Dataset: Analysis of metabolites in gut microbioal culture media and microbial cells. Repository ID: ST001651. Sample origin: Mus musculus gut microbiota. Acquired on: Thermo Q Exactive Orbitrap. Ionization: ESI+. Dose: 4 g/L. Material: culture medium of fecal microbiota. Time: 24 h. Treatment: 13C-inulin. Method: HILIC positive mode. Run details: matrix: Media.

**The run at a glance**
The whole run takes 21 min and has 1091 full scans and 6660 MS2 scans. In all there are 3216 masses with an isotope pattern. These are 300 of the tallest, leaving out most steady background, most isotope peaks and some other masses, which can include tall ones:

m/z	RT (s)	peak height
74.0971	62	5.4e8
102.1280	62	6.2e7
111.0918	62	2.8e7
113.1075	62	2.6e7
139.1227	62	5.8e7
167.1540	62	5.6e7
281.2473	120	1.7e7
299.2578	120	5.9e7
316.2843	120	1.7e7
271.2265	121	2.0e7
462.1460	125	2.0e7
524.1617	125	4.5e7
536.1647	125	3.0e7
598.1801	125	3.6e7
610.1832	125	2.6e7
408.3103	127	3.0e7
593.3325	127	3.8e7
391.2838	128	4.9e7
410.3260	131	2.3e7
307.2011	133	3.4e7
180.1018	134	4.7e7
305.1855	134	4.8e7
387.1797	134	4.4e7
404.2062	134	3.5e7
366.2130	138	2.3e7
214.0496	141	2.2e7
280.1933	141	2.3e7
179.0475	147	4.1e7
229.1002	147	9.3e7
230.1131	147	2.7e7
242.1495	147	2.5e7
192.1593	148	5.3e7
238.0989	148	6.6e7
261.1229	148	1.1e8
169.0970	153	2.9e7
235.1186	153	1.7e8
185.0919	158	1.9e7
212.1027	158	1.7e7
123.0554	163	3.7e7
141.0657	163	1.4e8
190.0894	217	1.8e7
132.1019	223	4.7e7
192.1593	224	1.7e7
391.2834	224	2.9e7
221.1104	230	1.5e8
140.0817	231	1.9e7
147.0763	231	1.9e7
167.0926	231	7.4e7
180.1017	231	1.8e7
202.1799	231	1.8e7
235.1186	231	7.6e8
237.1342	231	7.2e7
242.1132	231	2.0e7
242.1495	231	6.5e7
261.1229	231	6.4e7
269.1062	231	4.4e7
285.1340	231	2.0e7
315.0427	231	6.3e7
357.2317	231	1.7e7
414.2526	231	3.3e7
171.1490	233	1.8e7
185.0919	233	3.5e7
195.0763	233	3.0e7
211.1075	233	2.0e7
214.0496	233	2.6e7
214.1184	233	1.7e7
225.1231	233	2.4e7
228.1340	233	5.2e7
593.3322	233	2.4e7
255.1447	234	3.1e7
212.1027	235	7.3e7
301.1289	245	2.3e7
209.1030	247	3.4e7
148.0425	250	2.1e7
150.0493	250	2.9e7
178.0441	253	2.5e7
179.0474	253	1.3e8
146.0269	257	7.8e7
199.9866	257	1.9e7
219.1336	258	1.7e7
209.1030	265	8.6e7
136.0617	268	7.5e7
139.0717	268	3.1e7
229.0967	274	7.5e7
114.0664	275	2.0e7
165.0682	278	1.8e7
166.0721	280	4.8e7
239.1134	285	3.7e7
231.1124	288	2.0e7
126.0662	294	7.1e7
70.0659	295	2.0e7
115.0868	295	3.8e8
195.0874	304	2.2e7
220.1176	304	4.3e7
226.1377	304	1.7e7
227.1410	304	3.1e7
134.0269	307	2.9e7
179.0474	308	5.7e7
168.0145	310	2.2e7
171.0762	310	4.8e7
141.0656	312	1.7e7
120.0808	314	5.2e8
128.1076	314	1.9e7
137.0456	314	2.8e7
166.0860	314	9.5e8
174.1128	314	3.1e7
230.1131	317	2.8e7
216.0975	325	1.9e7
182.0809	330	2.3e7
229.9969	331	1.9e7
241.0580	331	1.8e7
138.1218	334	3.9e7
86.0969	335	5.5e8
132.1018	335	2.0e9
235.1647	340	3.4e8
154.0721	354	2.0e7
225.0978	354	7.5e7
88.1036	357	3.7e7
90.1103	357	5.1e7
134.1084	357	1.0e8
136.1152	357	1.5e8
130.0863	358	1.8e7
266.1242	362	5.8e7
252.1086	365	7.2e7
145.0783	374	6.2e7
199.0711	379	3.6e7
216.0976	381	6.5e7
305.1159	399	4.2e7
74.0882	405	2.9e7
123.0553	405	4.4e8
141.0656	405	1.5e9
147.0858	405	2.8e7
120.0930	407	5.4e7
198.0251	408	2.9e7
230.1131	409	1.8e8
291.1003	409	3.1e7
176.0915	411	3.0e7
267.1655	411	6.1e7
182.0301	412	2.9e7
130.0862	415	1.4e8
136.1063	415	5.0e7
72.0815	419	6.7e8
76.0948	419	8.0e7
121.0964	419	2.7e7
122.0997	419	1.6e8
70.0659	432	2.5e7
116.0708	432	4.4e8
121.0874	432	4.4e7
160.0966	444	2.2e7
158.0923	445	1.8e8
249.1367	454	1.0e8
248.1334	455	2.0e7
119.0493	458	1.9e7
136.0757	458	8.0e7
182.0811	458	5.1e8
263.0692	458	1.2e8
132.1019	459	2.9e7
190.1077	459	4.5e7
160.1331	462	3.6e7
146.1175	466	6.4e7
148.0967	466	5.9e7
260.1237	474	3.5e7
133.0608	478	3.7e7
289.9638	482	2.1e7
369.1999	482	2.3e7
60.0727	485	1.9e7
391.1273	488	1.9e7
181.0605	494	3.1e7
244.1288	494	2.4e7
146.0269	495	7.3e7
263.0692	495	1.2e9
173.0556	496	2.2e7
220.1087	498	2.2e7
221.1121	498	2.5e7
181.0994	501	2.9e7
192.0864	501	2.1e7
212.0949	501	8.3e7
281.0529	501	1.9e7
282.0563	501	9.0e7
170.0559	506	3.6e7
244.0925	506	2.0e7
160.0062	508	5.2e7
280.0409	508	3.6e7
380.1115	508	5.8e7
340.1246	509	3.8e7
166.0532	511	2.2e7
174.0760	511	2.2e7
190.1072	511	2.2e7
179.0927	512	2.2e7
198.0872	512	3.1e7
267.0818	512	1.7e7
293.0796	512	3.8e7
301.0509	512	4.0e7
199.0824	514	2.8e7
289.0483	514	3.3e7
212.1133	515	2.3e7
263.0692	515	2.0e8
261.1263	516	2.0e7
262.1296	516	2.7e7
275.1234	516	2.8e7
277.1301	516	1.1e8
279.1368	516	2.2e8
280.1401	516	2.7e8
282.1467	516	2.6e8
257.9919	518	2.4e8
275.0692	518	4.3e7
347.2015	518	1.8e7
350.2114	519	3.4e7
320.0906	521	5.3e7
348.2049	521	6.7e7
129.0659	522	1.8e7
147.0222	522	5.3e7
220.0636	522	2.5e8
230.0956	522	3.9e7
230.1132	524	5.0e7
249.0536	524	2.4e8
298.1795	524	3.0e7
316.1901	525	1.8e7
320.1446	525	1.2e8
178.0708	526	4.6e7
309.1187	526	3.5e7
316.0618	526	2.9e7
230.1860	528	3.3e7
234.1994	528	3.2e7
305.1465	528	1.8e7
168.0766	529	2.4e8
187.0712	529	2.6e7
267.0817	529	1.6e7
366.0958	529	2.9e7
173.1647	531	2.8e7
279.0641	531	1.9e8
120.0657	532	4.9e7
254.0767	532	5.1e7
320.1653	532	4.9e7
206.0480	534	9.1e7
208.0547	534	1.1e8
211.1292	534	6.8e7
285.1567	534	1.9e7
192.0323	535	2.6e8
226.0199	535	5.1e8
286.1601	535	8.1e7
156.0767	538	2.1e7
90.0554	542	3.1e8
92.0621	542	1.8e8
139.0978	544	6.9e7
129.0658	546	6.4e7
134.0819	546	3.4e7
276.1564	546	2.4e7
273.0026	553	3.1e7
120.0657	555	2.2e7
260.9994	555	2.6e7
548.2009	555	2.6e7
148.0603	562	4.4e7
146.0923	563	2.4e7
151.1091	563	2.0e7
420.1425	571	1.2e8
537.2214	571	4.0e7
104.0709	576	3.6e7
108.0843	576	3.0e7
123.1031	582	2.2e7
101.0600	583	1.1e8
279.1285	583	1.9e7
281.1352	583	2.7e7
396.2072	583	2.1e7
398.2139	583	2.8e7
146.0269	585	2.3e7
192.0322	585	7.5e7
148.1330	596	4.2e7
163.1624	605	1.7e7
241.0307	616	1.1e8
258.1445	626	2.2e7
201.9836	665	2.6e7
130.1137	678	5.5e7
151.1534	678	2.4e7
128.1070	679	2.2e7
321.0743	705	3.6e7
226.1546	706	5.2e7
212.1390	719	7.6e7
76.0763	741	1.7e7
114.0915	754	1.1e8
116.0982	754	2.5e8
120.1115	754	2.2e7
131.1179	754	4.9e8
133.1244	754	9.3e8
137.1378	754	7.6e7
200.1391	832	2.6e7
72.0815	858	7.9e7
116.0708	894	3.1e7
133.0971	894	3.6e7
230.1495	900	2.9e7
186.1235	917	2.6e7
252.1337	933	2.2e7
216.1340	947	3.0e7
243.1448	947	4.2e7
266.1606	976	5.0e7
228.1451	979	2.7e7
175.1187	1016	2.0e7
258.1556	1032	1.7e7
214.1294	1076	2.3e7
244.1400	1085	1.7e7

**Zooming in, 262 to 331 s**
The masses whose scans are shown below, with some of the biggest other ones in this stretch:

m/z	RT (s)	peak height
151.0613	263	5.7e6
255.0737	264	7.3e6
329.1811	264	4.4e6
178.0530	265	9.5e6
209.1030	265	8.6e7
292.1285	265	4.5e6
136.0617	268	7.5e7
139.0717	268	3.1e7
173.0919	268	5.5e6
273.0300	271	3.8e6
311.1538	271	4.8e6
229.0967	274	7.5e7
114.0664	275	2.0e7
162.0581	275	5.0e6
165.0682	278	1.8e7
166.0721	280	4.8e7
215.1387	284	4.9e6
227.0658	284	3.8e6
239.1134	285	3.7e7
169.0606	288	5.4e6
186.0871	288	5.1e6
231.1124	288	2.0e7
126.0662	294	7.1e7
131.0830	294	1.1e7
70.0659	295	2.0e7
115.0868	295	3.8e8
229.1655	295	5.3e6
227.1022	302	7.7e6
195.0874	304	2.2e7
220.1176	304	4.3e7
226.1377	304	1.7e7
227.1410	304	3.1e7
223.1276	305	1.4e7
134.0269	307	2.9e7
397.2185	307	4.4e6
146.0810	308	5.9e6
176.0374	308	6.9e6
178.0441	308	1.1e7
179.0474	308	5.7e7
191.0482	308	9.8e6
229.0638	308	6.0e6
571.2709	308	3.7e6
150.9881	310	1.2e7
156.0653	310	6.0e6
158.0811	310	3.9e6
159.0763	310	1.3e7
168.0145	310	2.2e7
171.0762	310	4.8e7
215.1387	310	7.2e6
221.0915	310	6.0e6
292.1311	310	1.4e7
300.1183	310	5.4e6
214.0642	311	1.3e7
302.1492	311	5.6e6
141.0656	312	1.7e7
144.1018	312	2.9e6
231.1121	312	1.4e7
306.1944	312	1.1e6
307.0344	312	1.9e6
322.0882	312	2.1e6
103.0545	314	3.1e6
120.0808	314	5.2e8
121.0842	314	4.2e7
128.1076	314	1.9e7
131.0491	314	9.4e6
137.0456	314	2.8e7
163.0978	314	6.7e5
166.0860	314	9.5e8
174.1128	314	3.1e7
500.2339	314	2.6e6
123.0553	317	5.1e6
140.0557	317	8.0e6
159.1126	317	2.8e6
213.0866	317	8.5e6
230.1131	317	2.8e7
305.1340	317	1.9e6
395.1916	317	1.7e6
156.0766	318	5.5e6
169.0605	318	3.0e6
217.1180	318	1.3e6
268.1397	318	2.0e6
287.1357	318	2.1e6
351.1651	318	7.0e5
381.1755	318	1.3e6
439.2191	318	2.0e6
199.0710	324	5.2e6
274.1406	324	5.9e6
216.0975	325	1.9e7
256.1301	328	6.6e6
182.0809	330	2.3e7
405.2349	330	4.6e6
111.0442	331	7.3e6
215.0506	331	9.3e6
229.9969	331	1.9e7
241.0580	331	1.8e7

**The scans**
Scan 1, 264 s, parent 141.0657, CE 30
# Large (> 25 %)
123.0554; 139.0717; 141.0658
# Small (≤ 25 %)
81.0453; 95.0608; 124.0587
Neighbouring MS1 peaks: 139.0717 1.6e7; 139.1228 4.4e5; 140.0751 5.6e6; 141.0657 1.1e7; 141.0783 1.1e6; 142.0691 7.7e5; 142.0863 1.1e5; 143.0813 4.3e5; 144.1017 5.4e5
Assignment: Ion formula C6H9N2O2+; adduct and structure open. Another ion of the same compound would help confirm this. Confidence 0.98.
Annotated peaks:
- m/z 81.0453 C4H5N2+ (C2H4O2 lost)
- m/z 95.0608 C5H7N2+ (CH2O2 lost)
- m/z 123.0554 C6H7N2O+ (H2O lost)
- m/z 141.0658 C6H9N2O2+ (precursor)

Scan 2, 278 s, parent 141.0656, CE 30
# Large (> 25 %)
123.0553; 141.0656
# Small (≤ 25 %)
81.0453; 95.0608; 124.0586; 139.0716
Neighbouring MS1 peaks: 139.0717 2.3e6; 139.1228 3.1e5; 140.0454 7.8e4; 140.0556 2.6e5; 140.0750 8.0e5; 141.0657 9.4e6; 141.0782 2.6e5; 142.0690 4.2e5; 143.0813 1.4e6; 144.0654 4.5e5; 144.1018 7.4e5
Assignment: Ion formula C6H9N2O2+; adduct and structure open. Confidence 1.00. Likely class: Azoles.
Annotated peaks:
- m/z 81.0453 C4H5N2+ (C2H4O2 lost)
- m/z 95.0608 C5H7N2+ (CH2O2 lost)
- m/z 123.0553 C6H7N2O+ (H2O lost)
- m/z 141.0656 C6H9N2O2+ (precursor)

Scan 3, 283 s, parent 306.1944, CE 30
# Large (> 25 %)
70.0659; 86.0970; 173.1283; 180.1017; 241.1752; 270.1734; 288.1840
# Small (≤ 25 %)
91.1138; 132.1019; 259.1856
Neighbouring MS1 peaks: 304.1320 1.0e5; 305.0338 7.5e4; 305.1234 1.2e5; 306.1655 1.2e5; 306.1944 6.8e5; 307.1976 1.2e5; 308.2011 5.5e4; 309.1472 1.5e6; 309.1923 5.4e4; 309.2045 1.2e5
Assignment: Losses from the precursor: H2O to 288.1840, 2 H2O to 270.1734. Small ions: 132.1019 C6H14NO2+, 86.0970 C5H12N+, 70.0659 C4H8N+. Possible markers: 86.0970 (leucine or isoleucine immonium), 70.0659 (proline immonium). Formula: undetermined. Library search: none.

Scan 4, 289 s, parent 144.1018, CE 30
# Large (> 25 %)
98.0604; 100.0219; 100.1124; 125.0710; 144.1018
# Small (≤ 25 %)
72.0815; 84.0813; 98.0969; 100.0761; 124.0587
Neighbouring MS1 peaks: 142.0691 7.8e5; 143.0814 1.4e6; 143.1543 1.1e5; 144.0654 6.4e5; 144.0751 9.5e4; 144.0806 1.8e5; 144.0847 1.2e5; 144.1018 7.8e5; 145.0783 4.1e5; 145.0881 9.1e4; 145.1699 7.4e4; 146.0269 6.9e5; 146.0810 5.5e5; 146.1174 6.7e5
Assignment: Ion formula C7H14NO2+; adduct and structure open. Confidence 1.00.
Annotated peaks:
- m/z 72.0815 C4H10N+ (C3H4O2 lost)
- m/z 84.0813 C5H10N+ (C2H4O2 lost)
- m/z 98.0604 C5H8NO+ (C2H6O lost)
- m/z 98.0969 C6H12N+ (CH2O2 lost)
- m/z 100.0761 C5H10NO+ (C2H4O lost)
- m/z 100.1124 C6H14N+ (CO2 lost)
- m/z 144.1018 C7H14NO2+ (precursor)

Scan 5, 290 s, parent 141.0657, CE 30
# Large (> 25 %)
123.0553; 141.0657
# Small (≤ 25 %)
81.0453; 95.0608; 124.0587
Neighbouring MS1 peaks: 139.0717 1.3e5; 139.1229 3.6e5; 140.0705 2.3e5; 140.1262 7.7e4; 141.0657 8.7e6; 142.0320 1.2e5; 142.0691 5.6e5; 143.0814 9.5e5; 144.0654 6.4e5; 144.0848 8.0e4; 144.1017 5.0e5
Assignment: Tentatively imidazole propionate, O=C(O)CCc1c[nH]cn1 (C6H8N2O2, [M+H]+). Confidence 0.53. Likely class: Azoles.
Annotated peaks:
- m/z 81.0453 C4H5N2+ (C2H4O2 lost)
- m/z 95.0608 C5H7N2+ (CH2O2 lost)
- m/z 123.0553 C6H7N2O+ (H2O lost)
- m/z 141.0657 C6H9N2O2+ (precursor)
Structure candidates for C6H8N2O2 [M+H]+, most likely first:
- 0.53 imidazole propionate, O=C(O)CCc1c[nH]cn1
- 0.05 2-(1,2-dihydropyrazin-2-yl)acetic acid, O=C(O)CC1C=NC=CN1
- 0.42 something else

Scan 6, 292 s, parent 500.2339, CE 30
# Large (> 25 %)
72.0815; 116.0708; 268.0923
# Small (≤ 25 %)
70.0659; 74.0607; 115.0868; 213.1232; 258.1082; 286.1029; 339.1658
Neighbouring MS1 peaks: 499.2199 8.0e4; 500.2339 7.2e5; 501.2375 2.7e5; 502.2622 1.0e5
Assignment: Tentative composition C21H34N5O9+. Confidence 0.69.
Annotated peaks:
- m/z 70.0659 C4H8N+
- m/z 72.0815 C4H10N+
- m/z 74.0607 C3H8NO+
- m/z 115.0868 C5H11N2O+
- m/z 116.0708 C5H10NO2+
- m/z 213.1232 C10H17N2O3+
- m/z 258.1082 C10H16N3O5+
- m/z 268.0923 C11H14N3O5+
- m/z 286.1029 C11H16N3O6+

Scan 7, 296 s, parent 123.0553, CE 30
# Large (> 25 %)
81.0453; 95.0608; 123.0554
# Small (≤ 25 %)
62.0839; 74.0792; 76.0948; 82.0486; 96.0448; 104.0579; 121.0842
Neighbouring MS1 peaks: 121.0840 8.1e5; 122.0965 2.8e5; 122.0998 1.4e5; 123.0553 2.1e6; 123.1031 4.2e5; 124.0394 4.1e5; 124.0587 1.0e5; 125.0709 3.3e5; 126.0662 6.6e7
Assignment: Ion C6H7N2O+, likely [M+H]+ of C6H6N2O; structure open. Confidence 0.85.
Annotated peaks:
- m/z 81.0453 C4H5N2+ (C2H2O lost)
- m/z 95.0608 C5H7N2+ (CO lost)
- m/z 96.0448 C5H6NO+ (HCN lost)
- m/z 123.0554 C6H7N2O+ (precursor)

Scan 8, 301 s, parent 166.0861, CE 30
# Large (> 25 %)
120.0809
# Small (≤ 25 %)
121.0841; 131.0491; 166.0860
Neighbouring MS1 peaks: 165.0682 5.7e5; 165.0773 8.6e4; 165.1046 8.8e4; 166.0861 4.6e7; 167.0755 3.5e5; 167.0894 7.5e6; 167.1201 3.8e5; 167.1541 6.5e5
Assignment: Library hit: Phenylalanine; C9H11NO2; [M+H]+; C(N)(Cc1ccccc1)C(=O)O. Stereochemistry is not determined. Belongs to Organic acids and derivatives > Carboxylic acids and derivatives.
Annotated peaks:
- m/z 120.0809 C8H10N+ (CH2O2 lost)
- m/z 131.0491 C9H7O+ (H2O + NH3 lost)
- m/z 166.0860 C9H12NO2+ (precursor)

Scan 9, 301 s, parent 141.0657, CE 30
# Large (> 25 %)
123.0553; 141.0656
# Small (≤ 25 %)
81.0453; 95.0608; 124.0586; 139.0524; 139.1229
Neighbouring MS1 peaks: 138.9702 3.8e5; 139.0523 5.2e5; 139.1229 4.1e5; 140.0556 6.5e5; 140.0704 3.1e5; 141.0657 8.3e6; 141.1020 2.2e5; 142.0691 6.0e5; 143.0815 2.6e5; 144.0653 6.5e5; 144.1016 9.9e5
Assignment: Tentatively imidazole propionate, O=C(O)CCc1c[nH]cn1 (C6H8N2O2, [M+H]+). Confidence 0.53. Likely class: Azoles.
Annotated peaks:
- m/z 81.0453 C4H5N2+ (C2H4O2 lost)
- m/z 95.0608 C5H7N2+ (CH2O2 lost)
- m/z 123.0553 C6H7N2O+ (H2O lost)
- m/z 141.0656 C6H9N2O2+ (precursor)
Structure candidates for C6H8N2O2 [M+H]+, most likely first:
- 0.53 imidazole propionate, O=C(O)CCc1c[nH]cn1
- 0.05 2-(1,2-dihydropyrazin-2-yl)acetic acid, O=C(O)CC1C=NC=CN1
- 0.42 something else

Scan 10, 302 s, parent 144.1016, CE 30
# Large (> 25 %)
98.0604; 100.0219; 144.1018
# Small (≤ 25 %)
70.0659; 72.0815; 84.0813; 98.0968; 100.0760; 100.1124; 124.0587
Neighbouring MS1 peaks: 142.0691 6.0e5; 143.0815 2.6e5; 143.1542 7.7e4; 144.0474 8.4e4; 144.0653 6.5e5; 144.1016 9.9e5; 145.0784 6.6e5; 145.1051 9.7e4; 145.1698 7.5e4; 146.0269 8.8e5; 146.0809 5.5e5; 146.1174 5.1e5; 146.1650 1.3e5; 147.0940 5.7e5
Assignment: Ion formula C7H14NO2+; adduct and structure open. Confidence 0.97.
Annotated peaks:
- m/z 70.0659 C4H8N+ (C3H6O2 lost)
- m/z 72.0815 C4H10N+ (C3H4O2 lost)
- m/z 84.0813 C5H10N+ (C2H4O2 lost)
- m/z 98.0604 C5H8NO+ (C2H6O lost)
- m/z 98.0968 C6H12N+ (CH2O2 lost)
- m/z 100.0760 C5H10NO+ (C2H4O lost)
- m/z 100.1124 C6H14N+ (CO2 lost)
- m/z 144.1018 C7H14NO2+ (precursor)

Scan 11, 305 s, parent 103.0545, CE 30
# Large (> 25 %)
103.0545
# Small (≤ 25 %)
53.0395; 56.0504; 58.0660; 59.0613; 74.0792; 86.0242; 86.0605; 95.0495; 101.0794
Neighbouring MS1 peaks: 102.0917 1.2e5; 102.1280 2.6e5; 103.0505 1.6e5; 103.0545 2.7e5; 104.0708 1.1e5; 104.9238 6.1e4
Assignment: Tentative composition C8H7+. This scan alone may not settle the call.

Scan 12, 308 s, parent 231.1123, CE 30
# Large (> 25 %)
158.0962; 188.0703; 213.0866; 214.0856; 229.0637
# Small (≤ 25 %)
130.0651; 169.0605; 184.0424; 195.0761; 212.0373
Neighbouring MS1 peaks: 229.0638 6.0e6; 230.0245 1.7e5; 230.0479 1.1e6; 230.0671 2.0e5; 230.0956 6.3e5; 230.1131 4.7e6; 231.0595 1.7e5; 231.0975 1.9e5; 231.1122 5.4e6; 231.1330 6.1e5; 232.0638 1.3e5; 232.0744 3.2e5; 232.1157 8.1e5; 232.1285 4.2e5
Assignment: Ion formula C13H15N2O2+; adduct and structure open. Confidence 0.98.
Annotated peaks:
- m/z 130.0651 C9H8N+
- m/z 158.0962 C11H12N+ (C2H3NO2 lost)
- m/z 188.0703 C11H10NO2+ (C2H5N lost)
- m/z 214.0856 C13H12NO2+ (NH3 lost)
Structure candidates for C13H14N2O2 [M+H]+, most likely first:
- 0.43 Tetrahydroharman-3-carboxylic acid, CC1NC(C(=O)O)Cc2c1[nH]c1ccccc21
- 0.57 something else

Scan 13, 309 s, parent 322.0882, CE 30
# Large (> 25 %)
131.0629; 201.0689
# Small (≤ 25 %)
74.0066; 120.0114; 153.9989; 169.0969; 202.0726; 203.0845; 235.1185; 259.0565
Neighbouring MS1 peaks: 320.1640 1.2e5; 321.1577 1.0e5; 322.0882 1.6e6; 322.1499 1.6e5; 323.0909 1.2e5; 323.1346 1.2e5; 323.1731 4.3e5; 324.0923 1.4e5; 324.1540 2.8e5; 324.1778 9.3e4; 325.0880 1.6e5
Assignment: Candidate ion formulas, none certain: C11H20N3O4S2+ 0.26. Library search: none.

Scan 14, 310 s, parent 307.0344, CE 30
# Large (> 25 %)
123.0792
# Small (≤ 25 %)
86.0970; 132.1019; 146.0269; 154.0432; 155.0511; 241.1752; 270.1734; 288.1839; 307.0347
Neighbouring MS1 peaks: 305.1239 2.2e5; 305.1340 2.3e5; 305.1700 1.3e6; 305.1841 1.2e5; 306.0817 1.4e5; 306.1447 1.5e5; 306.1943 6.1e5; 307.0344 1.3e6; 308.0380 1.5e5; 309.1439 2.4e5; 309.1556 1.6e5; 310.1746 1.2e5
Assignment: Small ions: 86.0970 C5H12N+. Possible markers: 86.0970 (leucine or isoleucine immonium). Formula: undetermined. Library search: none.

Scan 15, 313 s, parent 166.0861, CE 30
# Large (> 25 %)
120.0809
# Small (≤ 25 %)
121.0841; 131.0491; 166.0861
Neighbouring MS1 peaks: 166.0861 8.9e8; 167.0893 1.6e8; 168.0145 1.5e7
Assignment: Level 2: Phenylalanine | C9H11NO2 | [M+H]+ | NC(Cc1ccccc1)C(=O)O.
Annotated peaks:
- m/z 120.0809 C8H10N+ (CH2O2 lost)
- m/z 131.0491 C9H7O+ (H2O + NH3 lost)
- m/z 166.0861 C9H12NO2+ (precursor)

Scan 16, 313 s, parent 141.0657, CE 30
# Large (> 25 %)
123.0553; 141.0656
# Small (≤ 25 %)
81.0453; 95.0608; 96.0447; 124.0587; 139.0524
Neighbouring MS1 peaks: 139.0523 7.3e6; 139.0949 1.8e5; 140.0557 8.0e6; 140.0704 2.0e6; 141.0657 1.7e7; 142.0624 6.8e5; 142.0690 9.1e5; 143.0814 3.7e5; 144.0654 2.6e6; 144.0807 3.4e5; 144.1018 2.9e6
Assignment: Ion formula C6H9N2O2+; adduct and structure open. Confidence 1.00. Likely class: Azoles.
Annotated peaks:
- m/z 81.0453 C4H5N2+ (C2H4O2 lost)
- m/z 95.0608 C5H7N2+ (CH2O2 lost)
- m/z 123.0553 C6H7N2O+ (H2O lost)
- m/z 141.0656 C6H9N2O2+ (precursor)

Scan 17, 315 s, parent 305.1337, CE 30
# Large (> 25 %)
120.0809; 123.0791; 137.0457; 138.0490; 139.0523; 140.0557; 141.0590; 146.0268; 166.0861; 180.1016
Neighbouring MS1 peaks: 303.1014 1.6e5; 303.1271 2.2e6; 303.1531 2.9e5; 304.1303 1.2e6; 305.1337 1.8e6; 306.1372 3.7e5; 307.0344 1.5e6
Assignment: Small ions: 137.0457 C5H5N4O+, 120.0809 C8H10N+. Possible markers: 120.0809 (phenylalanine immonium). Formula: undetermined. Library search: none.

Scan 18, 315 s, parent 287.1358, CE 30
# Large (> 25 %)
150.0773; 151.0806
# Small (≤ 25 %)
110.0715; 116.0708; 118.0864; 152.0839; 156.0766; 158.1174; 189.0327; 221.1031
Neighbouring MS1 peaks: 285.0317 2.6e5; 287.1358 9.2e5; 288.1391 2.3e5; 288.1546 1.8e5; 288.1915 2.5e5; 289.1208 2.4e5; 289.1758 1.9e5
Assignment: Small ions: 158.1174 C8H16NO2+, 156.0766 C6H10N3O2+, 150.0773 C6H8N5+, 118.0864 C5H12NO2+, 110.0715 C5H8N3+. Formula: undetermined. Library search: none.

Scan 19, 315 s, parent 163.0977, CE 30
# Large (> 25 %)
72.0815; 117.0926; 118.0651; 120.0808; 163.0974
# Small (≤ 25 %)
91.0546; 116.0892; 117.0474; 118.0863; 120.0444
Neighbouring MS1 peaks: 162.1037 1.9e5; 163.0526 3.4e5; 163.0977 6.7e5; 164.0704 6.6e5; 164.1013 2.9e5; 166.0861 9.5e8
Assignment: Losses from the precursor: CH2O2 to 117.0926. Small ions: 120.0808 C8H10N+, 118.0651 C8H8N+, 91.0546 C7H7+, 72.0815 C4H10N+. Possible markers: 120.0808 (phenylalanine immonium), 91.0546 (benzyl or tropylium). Formula: undetermined. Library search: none.

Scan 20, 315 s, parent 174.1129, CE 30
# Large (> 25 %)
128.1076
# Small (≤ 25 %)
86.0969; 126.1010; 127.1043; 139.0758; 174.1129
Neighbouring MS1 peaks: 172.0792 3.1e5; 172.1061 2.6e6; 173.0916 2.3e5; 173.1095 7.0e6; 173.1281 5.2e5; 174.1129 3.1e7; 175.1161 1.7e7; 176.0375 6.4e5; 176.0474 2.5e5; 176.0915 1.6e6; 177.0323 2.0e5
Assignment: Losses from the precursor: CH2O2 to 128.1076. Small ions: 128.1076 C7H14NO+. Formula: undetermined. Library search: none.

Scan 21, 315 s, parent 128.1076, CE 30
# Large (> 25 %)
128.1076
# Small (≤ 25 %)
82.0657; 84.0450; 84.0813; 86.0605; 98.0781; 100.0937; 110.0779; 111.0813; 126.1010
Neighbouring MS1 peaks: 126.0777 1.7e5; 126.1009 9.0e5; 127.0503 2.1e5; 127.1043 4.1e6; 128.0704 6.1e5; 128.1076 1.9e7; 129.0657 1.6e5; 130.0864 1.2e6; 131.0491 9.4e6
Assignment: Tentative composition C7H14NO+. Confidence 0.85.
Annotated peaks:
- m/z 82.0657 C5H8N+ (C2H6O lost)
- m/z 84.0450 C4H6NO+ (C3H8 lost)
- m/z 84.0813 C5H10N+ (C2H4O lost)
- m/z 86.0605 C4H8NO+ (C3H6 lost)
- m/z 111.0813 C7H11O+ (NH3 lost)
- m/z 128.1076 C7H14NO+ (precursor)

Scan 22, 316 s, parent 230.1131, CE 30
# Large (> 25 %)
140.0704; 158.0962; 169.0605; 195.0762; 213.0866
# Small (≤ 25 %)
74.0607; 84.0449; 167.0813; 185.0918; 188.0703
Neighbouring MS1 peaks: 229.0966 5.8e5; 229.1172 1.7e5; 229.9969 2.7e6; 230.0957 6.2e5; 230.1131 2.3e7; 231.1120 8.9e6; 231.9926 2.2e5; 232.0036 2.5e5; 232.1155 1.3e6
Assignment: Tentative composition C9H16N3O4+. Confidence 0.85.
Annotated peaks:
- m/z 74.0607 C3H8NO+
- m/z 84.0449 C4H6NO+
- m/z 140.0704 C7H10NO2+ (C2H6N2O2 lost)
- m/z 167.0813 C8H11N2O2+ (CH5NO2 lost)
- m/z 169.0605 C7H9N2O3+ (C2H7NO lost)
- m/z 185.0918 C8H13N2O3+ (CH3NO lost)
- m/z 195.0762 C9H11N2O3+ (H2O + NH3 lost)
- m/z 213.0866 C9H13N2O4+ (NH3 lost)

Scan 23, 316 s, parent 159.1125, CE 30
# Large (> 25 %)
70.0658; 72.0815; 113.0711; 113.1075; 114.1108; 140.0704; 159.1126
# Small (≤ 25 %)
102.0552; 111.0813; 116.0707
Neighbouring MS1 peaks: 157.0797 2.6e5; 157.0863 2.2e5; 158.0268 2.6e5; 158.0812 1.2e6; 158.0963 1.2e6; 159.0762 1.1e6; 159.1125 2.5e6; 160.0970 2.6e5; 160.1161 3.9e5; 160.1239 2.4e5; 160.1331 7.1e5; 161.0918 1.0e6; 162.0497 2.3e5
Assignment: Ion C7H15N2O2+, likely [M+H]+ of C7H14N2O2; structure open. Confidence 0.90. Likely class: Carboxylic acids and derivatives.
Annotated peaks:
- m/z 70.0658 C4H8N+ (C3H7NO2 lost)
- m/z 72.0815 C4H10N+ (C3H5NO2 lost)
- m/z 102.0552 C4H8NO2+ (C3H7N lost)
- m/z 113.0711 C5H9N2O+ (C2H6O lost)
- m/z 113.1075 C6H13N2+ (CH2O2 lost)
- m/z 116.0707 C5H10NO2+ (C2H5N lost)
- m/z 159.1126 C7H15N2O2+ (precursor)
Structure candidates for C7H14N2O2 [M+H]+, most likely first:
- 0.10 diazocane-3-carboxylic acid, O=C(O)C1CCCCCNN1
- 0.90 something else

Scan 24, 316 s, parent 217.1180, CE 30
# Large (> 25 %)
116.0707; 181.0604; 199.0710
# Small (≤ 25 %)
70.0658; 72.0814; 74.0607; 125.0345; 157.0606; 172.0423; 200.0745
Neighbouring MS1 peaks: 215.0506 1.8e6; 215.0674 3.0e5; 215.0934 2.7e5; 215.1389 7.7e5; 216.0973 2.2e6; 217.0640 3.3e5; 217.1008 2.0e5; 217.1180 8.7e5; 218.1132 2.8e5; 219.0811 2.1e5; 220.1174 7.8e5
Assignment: Ion C9H17N2O4+, likely [M+H]+ of C9H16N2O4; structure open. Much of the strong signal is not assigned to this ion.

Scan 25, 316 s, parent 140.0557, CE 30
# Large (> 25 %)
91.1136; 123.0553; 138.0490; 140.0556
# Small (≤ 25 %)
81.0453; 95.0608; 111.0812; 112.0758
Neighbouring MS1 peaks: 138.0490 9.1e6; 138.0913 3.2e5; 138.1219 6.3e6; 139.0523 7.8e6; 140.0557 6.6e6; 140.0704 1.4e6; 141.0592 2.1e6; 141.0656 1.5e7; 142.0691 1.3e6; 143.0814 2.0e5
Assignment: Formula: undetermined. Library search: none.

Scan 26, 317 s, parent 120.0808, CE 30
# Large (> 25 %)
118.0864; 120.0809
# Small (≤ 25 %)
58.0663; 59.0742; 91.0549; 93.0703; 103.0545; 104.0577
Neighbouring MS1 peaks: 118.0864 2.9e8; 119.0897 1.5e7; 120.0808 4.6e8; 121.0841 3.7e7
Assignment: This mass peaks at the same time as that of scan 8, whose fragments include this mass, so it may be a piece formed before the scan. Going by this scan only: Ion formula C8H10N+; adduct and structure open.

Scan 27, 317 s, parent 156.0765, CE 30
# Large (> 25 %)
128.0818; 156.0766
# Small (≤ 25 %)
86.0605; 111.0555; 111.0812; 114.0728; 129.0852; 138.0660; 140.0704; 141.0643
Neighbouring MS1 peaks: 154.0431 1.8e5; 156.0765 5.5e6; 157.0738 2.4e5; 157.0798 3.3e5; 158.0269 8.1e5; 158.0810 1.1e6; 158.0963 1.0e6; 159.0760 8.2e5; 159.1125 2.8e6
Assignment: Ion C6H10N3O2+, likely [M+H]+ of C6H9N3O2; structure open. Confidence 0.78.
Annotated peaks:
- m/z 86.0605 C4H8NO+ (C2H2N2O lost)
- m/z 111.0555 C5H7N2O+ (CH3NO lost)
- m/z 128.0818 C5H10N3O+ (CO lost)
- m/z 156.0766 C6H10N3O2+ (precursor)

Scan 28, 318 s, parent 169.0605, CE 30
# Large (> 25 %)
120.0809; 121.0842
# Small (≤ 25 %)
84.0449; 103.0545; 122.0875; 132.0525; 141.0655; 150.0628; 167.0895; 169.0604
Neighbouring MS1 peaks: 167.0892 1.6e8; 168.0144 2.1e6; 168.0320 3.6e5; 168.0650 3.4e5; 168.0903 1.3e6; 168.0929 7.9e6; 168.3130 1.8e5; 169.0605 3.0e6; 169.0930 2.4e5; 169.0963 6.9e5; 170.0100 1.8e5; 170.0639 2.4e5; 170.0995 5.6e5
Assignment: Appears at about the same time as scan 22, which has this ion among its fragments, so it may be a piece broken off in the ion source. Without that clue: Tentative composition C7H9N2O3+. May be an in-source fragment. Much of the strong signal is not assigned to this ion.

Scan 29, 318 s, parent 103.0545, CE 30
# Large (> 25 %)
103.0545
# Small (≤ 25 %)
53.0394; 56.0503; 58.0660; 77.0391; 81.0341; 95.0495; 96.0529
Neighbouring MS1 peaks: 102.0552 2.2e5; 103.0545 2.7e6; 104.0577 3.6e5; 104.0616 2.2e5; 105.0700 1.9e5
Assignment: Ion formula C8H7+; adduct and structure open.

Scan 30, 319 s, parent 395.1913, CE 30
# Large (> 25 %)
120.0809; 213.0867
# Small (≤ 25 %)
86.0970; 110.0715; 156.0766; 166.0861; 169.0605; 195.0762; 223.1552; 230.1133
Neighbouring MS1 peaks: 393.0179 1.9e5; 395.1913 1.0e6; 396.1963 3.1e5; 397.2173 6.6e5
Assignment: Small ions: 169.0605 C7H9N2O3+, 156.0766 C6H10N3O2+, 120.0809 C8H10N+, 110.0715 C5H8N3+, 86.0970 C5H12N+. Possible markers: 120.0809 (phenylalanine immonium), 110.0715 (histidine immonium). Candidate ion formulas, none certain: C18H27N4O6+ 0.09. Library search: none.

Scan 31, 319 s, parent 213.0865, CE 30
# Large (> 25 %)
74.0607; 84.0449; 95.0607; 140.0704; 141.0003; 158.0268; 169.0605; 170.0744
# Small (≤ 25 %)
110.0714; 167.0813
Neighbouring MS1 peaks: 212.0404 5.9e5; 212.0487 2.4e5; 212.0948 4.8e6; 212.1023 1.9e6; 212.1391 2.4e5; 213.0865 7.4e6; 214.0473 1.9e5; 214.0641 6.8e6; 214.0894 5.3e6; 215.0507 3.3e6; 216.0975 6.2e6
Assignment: Appears at about the same time as scan 22, which has this ion among its fragments, so it may be a piece formed before the scan. Going by this scan only: Losses from the precursor: CH2O2 to 167.0813, C5H7NO3 to 84.0449. Small ions: 169.0605 C7H9N2O3+, 110.0714 C5H8N3+, 95.0607 C5H7N2+, 84.0449 C4H6NO+, 74.0607 C3H8NO+. Possible markers: 110.0714 (histidine immonium), 84.0449 (glutamate or glutamine fragment). Formula: undetermined. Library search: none.

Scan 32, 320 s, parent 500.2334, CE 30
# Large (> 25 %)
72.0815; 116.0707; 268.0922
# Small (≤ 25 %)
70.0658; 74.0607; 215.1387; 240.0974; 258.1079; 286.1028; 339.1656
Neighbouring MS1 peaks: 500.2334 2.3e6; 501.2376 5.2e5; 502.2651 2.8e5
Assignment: Tentative composition C21H34N5O9+. Confidence 0.69.
Annotated peaks:
- m/z 70.0658 C4H8N+
- m/z 72.0815 C4H10N+
- m/z 74.0607 C3H8NO+
- m/z 116.0707 C5H10NO2+
- m/z 215.1387 C10H19N2O3+
- m/z 240.0974 C10H14N3O4+
- m/z 258.1079 C10H16N3O5+
- m/z 268.0922 C11H14N3O5+
- m/z 286.1028 C11H16N3O6+

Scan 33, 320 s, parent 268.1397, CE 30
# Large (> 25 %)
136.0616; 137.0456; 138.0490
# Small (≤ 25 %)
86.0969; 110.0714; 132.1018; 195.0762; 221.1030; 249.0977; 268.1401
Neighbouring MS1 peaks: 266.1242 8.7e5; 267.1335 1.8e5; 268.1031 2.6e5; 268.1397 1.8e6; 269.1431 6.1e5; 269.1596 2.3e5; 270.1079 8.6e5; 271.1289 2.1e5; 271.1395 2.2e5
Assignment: Small ions: 137.0456 C5H5N4O+, 136.0616 C5H6N5+, 132.1018 C6H14NO2+, 110.0714 C5H8N3+, 86.0969 C5H12N+. Possible markers: 136.0616 (protonated adenine), 110.0714 (histidine immonium), 86.0969 (leucine or isoleucine immonium). Formula: undetermined. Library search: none.

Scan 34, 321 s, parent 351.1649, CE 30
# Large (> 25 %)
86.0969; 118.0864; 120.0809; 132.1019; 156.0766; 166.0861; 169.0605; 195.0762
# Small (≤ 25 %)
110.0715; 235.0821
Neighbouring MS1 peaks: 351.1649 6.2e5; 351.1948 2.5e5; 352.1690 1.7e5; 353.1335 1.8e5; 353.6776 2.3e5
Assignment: Small ions: 169.0605 C7H9N2O3+, 156.0766 C6H10N3O2+, 132.1019 C6H14NO2+, 120.0809 C8H10N+, 118.0864 C5H12NO2+, 110.0715 C5H8N3+, 86.0969 C5H12N+. Possible markers: 120.0809 (phenylalanine immonium), 110.0715 (histidine immonium), 86.0969 (leucine or isoleucine immonium). Formula: undetermined. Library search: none.

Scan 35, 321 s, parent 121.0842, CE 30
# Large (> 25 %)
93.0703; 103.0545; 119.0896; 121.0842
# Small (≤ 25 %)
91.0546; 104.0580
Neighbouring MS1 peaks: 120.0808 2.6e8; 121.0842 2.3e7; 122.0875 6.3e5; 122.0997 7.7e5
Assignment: Ion formula C8H10N+; adduct and structure open. The selected precursor is its M+1 isotope peak. Confidence 0.98.

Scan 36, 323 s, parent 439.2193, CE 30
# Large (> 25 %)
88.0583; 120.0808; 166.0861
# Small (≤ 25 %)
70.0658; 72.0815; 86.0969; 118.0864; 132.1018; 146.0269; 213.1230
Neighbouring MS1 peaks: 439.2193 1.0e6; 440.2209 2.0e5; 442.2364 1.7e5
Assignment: Tentative composition C20H31N4O7+. The call may need more than this one scan. Much of the strong signal is not assigned to this ion.

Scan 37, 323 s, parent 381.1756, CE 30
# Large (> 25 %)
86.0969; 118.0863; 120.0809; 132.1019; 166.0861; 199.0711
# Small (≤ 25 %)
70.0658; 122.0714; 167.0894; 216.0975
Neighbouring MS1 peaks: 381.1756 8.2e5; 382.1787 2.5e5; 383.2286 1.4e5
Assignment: Small ions: 132.1019 C6H14NO2+, 122.0714 C6H8N3+, 120.0809 C8H10N+, 118.0863 C5H12NO2+, 86.0969 C5H12N+, 70.0658 C4H8N+. Possible markers: 120.0809 (phenylalanine immonium), 86.0969 (leucine or isoleucine immonium), 70.0658 (proline immonium). Formula: undetermined. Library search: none.

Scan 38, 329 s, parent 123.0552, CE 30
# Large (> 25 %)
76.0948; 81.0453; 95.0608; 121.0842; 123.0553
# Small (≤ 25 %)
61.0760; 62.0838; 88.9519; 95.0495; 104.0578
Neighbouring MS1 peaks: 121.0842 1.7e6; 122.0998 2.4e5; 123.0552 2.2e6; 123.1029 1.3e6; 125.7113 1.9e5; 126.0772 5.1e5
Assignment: Tentative composition C6H7N2O+. This scan alone may not settle the call.

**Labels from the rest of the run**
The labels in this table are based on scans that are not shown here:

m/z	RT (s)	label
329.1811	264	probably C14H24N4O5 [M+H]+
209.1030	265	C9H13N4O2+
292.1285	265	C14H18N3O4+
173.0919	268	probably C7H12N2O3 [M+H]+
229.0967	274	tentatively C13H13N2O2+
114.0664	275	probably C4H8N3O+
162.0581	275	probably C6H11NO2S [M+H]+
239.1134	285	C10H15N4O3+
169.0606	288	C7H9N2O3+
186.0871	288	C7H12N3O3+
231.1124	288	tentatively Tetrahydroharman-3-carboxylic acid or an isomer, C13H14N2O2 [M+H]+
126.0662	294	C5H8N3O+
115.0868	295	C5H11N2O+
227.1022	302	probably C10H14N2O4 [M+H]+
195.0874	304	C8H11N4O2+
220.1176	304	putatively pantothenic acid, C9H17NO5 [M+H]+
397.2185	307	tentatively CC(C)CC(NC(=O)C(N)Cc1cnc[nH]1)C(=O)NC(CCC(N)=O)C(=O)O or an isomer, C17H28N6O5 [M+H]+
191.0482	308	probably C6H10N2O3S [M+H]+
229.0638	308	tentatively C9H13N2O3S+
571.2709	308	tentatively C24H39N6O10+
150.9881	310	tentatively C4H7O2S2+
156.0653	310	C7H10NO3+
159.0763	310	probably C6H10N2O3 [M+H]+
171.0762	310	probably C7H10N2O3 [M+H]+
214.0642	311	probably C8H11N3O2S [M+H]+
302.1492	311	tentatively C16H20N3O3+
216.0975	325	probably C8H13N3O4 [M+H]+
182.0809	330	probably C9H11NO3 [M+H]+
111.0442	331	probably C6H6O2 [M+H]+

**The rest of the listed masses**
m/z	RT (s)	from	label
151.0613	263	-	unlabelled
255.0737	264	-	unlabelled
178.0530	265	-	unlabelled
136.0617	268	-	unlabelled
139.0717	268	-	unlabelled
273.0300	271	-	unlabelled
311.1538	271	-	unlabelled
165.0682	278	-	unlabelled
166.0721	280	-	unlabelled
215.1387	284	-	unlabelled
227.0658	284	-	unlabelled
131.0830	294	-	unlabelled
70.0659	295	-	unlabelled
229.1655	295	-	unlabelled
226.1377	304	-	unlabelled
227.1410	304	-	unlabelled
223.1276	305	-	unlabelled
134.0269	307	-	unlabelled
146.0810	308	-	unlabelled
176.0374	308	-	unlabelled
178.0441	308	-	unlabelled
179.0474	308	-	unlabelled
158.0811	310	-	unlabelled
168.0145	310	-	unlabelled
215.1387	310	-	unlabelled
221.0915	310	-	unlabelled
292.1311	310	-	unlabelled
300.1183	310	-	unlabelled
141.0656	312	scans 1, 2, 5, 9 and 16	tentatively imidazole propionate, C6H8N2O2 [M+H]+
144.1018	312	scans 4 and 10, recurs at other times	C7H14NO2+ (perhaps background, or a peak's tail)
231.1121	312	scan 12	C13H15N2O2+
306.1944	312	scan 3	unlabelled
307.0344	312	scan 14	unlabelled
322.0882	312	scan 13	unlabelled
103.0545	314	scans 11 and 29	tentatively C8H7+
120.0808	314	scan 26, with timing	C8H10N+, probably an in-source fragment of the molecule that gives 166.0860 (putatively Phenylalanine)
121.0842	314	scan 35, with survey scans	probably an isotope peak of 120.0808
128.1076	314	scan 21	tentatively C7H14NO+
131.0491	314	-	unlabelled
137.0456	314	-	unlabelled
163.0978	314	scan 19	unlabelled
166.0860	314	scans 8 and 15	putatively Phenylalanine, C9H11NO2 [M+H]+
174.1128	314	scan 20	unlabelled
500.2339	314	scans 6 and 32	tentatively C21H34N5O9+
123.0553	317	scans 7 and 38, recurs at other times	probably C6H6N2O [M+H]+ (perhaps background, or a peak's tail)
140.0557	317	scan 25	unlabelled
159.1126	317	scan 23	probably C7H14N2O2 [M+H]+
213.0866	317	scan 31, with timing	probably an in-source fragment of the molecule that gives 230.1131 (tentatively C9H16N3O4+)
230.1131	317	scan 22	tentatively C9H16N3O4+
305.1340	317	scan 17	unlabelled
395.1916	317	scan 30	unlabelled
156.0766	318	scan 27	probably C6H9N3O2 [M+H]+
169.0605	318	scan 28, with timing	C7H9N2O3+, probably an in-source fragment of the molecule that gives 230.1131 (tentatively C9H16N3O4+)
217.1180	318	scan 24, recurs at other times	probably C9H16N2O4 [M+H]+ (the spectrum may be mixed) (perhaps background, or a peak's tail)
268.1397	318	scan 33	unlabelled
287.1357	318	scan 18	unlabelled
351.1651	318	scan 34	unlabelled
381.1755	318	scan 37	unlabelled
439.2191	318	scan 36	tentatively C20H31N4O7+ (the spectrum may be mixed)
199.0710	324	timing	probably [M+H-NH3]+ of the molecule that gives 216.0975 (C8H13N3O4)
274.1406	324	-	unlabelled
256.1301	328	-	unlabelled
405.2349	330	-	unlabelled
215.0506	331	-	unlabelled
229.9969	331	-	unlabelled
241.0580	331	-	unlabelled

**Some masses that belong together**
- At 314 s, 2 masses probably come from one molecule, putatively Phenylalanine (C9H11NO2): 166.0860 [M+H]+ and 120.0808 fragment.
- At 325 s, 2 masses probably come from one molecule, C8H13N3O4: 216.0975 [M+H]+ and 199.0710 [M+H-NH3]+.